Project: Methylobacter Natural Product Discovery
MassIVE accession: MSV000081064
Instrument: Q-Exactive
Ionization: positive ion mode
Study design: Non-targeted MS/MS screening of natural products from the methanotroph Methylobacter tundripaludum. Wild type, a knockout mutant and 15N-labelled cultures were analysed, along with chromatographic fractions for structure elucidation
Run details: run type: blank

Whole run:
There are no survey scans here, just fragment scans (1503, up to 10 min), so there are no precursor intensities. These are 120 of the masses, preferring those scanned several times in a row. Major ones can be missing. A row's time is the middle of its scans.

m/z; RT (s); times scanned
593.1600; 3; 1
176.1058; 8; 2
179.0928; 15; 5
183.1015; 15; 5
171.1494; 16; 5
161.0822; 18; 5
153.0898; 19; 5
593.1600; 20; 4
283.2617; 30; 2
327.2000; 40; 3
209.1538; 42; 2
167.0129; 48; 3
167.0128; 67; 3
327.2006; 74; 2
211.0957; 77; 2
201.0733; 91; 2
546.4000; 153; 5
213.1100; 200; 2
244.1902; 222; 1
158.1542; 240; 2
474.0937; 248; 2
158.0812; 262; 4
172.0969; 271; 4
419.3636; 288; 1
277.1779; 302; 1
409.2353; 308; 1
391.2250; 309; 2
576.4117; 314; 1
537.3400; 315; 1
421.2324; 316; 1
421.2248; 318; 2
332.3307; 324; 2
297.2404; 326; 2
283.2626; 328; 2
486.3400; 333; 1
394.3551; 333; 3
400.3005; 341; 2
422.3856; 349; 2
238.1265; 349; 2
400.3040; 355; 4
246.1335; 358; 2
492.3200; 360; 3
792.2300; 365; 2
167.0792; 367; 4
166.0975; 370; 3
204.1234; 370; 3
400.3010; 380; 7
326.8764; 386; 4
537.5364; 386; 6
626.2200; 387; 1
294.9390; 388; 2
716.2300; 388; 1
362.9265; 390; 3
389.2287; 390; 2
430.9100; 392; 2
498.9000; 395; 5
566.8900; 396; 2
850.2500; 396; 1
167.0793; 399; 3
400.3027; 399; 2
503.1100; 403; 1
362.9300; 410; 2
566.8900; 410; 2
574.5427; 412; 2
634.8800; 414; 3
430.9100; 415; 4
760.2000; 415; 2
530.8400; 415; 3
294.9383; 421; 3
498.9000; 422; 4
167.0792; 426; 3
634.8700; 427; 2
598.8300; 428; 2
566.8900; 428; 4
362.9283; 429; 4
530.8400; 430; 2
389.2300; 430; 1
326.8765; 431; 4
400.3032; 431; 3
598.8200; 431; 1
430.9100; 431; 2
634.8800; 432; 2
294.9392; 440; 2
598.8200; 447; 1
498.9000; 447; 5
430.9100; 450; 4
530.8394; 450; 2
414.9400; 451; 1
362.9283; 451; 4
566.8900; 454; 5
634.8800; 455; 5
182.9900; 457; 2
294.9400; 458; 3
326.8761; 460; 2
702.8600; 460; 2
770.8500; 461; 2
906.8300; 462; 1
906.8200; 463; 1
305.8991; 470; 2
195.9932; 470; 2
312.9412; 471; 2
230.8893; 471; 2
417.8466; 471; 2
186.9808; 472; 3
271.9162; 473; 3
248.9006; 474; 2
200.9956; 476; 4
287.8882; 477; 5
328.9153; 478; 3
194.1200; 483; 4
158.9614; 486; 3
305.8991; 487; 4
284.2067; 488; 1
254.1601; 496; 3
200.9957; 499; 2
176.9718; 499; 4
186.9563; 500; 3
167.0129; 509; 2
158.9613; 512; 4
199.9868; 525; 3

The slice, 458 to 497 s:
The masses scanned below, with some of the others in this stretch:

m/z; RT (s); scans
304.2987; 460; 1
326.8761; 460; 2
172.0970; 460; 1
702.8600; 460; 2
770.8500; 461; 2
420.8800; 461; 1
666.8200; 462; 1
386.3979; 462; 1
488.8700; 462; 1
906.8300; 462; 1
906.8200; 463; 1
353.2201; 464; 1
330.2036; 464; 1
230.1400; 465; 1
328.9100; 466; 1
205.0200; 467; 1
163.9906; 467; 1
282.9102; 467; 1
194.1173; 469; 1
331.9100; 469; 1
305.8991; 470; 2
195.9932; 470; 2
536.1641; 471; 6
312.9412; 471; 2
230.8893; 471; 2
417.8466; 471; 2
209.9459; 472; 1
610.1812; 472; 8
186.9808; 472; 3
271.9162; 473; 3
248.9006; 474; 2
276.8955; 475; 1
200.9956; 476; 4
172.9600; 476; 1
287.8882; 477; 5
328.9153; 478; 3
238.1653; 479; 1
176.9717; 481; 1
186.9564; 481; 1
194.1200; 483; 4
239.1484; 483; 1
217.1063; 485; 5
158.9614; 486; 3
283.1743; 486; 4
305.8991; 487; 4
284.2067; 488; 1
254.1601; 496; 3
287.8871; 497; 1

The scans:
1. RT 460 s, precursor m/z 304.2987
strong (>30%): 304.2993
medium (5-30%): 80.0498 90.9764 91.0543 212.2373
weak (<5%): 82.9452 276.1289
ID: Tentatively Benzododecinium, CCCCCCCCCCCC[N+](C)(C)Cc1ccccc1 or a related isomer (C21H38N, [M]+). (p = 0.52).
Peaks:
  80.0498: C5H6N+
  91.0543: C7H7+
  212.2373: C14H30N+ (C7H8 lost)
  304.2993: precursor
Structure candidates for C21H38N [M]+, most likely first:
  Benzododecinium, CCCCCCCCCCCC[N+](C)(C)Cc1ccccc1 (0.50)
  Cetylpyridinium, CCCCCCCCCCCCCCCC[n+]1ccccc1 (0.10)
  other (0.40)

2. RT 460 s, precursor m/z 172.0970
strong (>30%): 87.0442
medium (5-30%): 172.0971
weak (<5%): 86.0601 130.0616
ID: Composition C8H14NO3+; not identified further. (p = 0.98).
Peaks:
  87.0442: C4H7O2+ (C4H7NO lost)
  172.0971: precursor

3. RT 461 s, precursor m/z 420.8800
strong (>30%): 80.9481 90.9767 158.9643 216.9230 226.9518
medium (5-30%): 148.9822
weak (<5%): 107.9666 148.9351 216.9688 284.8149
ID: Reads as inorganic or metal-containing ion. (p = 0.80)

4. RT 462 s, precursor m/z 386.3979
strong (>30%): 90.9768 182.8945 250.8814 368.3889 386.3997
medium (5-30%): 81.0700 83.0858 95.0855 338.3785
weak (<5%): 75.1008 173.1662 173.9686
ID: Tentative composition C24H52NO2+. Some main peaks are unassigned, so the spectrum may be mixed.

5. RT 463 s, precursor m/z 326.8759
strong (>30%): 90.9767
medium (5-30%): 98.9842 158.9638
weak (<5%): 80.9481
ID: Reads as inorganic or metal-containing ion. (p = 0.80)

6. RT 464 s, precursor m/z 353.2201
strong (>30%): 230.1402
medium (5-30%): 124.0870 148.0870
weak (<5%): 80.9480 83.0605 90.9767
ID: Ranked ion formulas (unconfirmed): C22H29N2O2+ 0.15.

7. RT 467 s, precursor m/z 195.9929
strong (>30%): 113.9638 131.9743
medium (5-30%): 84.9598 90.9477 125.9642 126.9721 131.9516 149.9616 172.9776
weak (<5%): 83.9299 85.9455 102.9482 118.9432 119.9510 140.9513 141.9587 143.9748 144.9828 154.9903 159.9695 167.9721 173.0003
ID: Reads as inorganic or metal-containing ion. (p = 0.80)

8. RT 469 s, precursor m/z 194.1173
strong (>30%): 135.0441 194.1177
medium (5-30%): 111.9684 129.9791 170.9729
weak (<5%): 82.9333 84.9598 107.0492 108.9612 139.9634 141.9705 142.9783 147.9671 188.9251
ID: Composition C11H16NO2+; not identified further. (p = 0.96).
Peaks:
  107.0492: C7H7O+ (C4H9NO lost)
  135.0441: C8H7O2+ (C3H9N lost)
  194.1177: precursor
Structure candidates for C11H16NO2 [M]+, most likely first:
  (4-carboxyphenyl)methyl-trimethylazanium, C[N+](C)(C)Cc1ccc(C(=O)O)cc1 (0.49)
  other (0.51)

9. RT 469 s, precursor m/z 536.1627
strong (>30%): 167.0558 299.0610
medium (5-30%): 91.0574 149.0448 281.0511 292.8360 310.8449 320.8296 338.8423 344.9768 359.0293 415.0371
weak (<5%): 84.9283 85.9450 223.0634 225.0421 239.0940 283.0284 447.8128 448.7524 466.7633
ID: Reads as siloxane background ion. (p = 0.95)

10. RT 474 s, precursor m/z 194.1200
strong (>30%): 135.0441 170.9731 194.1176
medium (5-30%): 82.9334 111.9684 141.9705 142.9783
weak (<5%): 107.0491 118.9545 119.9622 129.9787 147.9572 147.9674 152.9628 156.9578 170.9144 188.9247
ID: Tentative composition C11H16NO2+.

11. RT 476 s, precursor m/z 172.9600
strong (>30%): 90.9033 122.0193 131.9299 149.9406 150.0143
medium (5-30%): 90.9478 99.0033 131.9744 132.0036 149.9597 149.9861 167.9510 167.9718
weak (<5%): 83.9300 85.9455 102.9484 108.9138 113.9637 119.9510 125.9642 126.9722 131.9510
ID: Reads as inorganic or metal-containing ion. (p = 0.80)

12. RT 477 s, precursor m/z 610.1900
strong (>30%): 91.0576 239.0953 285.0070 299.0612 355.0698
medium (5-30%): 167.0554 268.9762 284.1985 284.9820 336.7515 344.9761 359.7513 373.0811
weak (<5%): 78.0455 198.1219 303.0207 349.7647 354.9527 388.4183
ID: Reads as siloxane background ion. (p = 0.95)

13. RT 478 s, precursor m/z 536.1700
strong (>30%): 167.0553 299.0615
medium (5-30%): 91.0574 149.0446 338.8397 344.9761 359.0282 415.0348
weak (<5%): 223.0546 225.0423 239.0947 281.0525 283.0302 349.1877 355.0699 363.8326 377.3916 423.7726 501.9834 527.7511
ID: Reads as siloxane background ion. (p = 0.95)

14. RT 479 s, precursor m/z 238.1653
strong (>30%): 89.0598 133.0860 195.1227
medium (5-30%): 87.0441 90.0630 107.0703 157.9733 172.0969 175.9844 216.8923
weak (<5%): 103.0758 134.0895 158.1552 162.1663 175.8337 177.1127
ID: Composition C10H24NO5+; not identified further. (p = 0.99).
Peaks:
  87.0441: C4H7O2+
  89.0598: C4H9O2+
  107.0703: C4H11O3+
  133.0860: C6H13O3+
  158.1552: C9H20NO+ (CH4O4 lost)
  172.0969: C8H14NO3+
  177.1127: C8H17O4+ (C2H7NO lost)
  195.1227: C8H19O5+ (C2H5N lost)

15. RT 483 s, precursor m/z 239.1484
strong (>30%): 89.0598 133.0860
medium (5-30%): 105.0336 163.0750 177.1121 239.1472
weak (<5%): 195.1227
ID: [M+H]+ of C10H22O6; probably pentaethylene glycol, OCCOCCOCCOCCOCCO or a near isomer. (p = 0.82). Likely class: Organooxygen compounds.
Peaks:
  89.0598: C4H9O2+
  105.0336: C7H5O+
  133.0860: C6H13O3+
  177.1121: C8H17O4+ (C2H6O2 lost)
  239.1472: precursor
Structure candidates for C10H22O6 [M+H]+, most likely first:
  pentaethylene glycol, OCCOCCOCCOCCOCCO (0.41)
  other (0.59)

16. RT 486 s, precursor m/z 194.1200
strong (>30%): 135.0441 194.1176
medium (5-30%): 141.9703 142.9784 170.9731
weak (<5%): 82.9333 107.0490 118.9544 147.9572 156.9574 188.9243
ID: Composition C11H16NO2+; not identified further. (p = 0.92).
Peaks:
  107.0490: C7H7O+ (C4H9NO lost)
  135.0441: C8H7O2+ (C3H9N lost)
  194.1176: precursor

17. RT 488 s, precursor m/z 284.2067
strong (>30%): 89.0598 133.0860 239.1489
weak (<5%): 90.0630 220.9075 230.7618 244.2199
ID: Likely formula C12H26O6 ([M+NH4]+, ion C12H30NO6+). (p = 0.91). Likely class: Organooxygen compounds.
Peaks:
  89.0598: C4H9O2+
  133.0860: C6H13O3+
  239.1489: C10H23O6+ (C2H7N lost)
Structure candidates for C12H26O6 [M+NH4]+, most likely first:
  3,6,9,12,15-Pentaoxaheptadecan-1-ol, CCOCCOCCOCCOCCOCCO (0.33)
  other (0.67)

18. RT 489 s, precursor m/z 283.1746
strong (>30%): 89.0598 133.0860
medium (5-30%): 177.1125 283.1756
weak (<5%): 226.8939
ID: [M+H]+ of C12H26O7: Hexaethylene glycol, OCCOCCOCCOCCOCCOCCO. (p = 0.94). Likely class: Organooxygen compounds.
Peaks:
  89.0598: C4H9O2+
  133.0860: C6H13O3+
  177.1125: C8H17O4+
  283.1756: precursor
Structure candidates for C12H26O7 [M+H]+, most likely first:
  Hexaethylene glycol, OCCOCCOCCOCCOCCOCCO (0.94)
  other (0.06)

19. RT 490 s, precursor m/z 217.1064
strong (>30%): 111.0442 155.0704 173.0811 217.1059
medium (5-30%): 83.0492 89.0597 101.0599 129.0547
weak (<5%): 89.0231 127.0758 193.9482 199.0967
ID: Tentatively Lactone G (AA-DEG), O=C1CCCCC(=O)OCCOCCO1 or a related isomer (C10H16O5, [M+H]+). (p = 0.62).
Peaks:
  83.0492: C5H7O+
  89.0597: C4H9O2+
  101.0599: C5H9O2+
  111.0442: C6H7O2+
  129.0547: C6H9O3+ (C4H8O2 lost)
  155.0704: C8H11O3+ (C2H6O2 lost)
  173.0811: C8H13O4+ (C2H4O lost)
  199.0967: C10H15O4+ (H2O lost)
  217.1059: precursor
Structure candidates for C10H16O5 [M+H]+, most likely first:
  Lactone G (AA-DEG), O=C1CCCCC(=O)OCCOCCO1 (0.31)
  other (0.69)

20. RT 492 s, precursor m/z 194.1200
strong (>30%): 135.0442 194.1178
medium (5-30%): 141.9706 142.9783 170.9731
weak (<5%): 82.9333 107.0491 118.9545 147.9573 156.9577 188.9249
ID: Composition C11H16NO2+; not identified further. (p = 0.92).
Peaks:
  107.0491: C7H7O+ (C4H9NO lost)
  135.0442: C8H7O2+ (C3H9N lost)
  194.1178: precursor

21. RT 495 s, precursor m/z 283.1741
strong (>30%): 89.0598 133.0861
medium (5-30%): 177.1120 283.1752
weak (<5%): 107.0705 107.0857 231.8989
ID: [M+H]+ of C12H26O7; probably Hexaethylene glycol, OCCOCCOCCOCCOCCOCCO or a near isomer. (p = 0.81). Likely class: Organooxygen compounds.
Peaks:
  89.0598: C4H9O2+
  133.0861: C6H13O3+
  177.1120: C8H17O4+
  283.1752: precursor
Structure candidates for C12H26O7 [M+H]+, most likely first:
  Hexaethylene glycol, OCCOCCOCCOCCOCCOCCO (0.41)
  other (0.59)

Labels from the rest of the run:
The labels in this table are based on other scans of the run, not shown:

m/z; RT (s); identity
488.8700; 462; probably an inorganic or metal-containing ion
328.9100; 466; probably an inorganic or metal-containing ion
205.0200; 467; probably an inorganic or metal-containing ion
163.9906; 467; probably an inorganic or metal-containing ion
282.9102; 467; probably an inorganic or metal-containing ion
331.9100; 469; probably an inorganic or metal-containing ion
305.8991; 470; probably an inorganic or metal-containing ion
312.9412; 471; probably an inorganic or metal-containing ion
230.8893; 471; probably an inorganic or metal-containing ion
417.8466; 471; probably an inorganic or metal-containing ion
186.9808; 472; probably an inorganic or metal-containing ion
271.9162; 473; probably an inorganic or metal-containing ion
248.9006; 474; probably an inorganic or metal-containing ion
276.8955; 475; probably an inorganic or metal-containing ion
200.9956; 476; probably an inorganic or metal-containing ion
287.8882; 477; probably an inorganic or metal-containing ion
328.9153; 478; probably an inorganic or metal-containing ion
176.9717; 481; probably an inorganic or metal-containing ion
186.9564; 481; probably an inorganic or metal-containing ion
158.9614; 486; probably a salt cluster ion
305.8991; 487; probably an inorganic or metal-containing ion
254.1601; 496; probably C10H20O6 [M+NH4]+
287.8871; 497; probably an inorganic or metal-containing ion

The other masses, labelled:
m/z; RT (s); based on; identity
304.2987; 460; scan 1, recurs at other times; tentatively Benzododecinium or an isomer, C21H38N [M]+, usually a lab contaminant (perhaps background, or a peak's tail)
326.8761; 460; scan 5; probably an inorganic or metal-containing ion
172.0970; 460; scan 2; C8H14NO3+
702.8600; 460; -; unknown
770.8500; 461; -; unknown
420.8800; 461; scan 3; probably an inorganic or metal-containing ion
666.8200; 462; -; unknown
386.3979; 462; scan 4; tentatively C24H52NO2+ (the spectrum may be mixed)
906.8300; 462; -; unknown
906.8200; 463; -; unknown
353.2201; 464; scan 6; unknown
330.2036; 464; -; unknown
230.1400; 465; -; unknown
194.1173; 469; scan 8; C11H16NO2+
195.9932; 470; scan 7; probably an inorganic or metal-containing ion
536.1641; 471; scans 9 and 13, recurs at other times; probably a siloxane background ion (perhaps background, or a peak's tail)
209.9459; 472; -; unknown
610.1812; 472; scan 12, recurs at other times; probably a siloxane background ion (perhaps background, or a peak's tail)
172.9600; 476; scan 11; probably an inorganic or metal-containing ion
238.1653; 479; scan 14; C10H24NO5+
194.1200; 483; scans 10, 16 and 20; tentatively C11H16NO2+
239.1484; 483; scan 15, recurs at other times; likely pentaethylene glycol or an isomer, C10H22O6 [M+H]+, usually a lab contaminant (perhaps background, or a peak's tail)
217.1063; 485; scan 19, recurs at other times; tentatively Lactone G (AA-DEG) or an isomer, C10H16O5 [M+H]+, usually a lab contaminant (perhaps background, or a peak's tail)
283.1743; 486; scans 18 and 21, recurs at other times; Hexaethylene glycol, C12H26O7 [M+H]+, usually a lab contaminant (perhaps background, or a peak's tail)
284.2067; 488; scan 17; probably C12H26O6 [M+NH4]+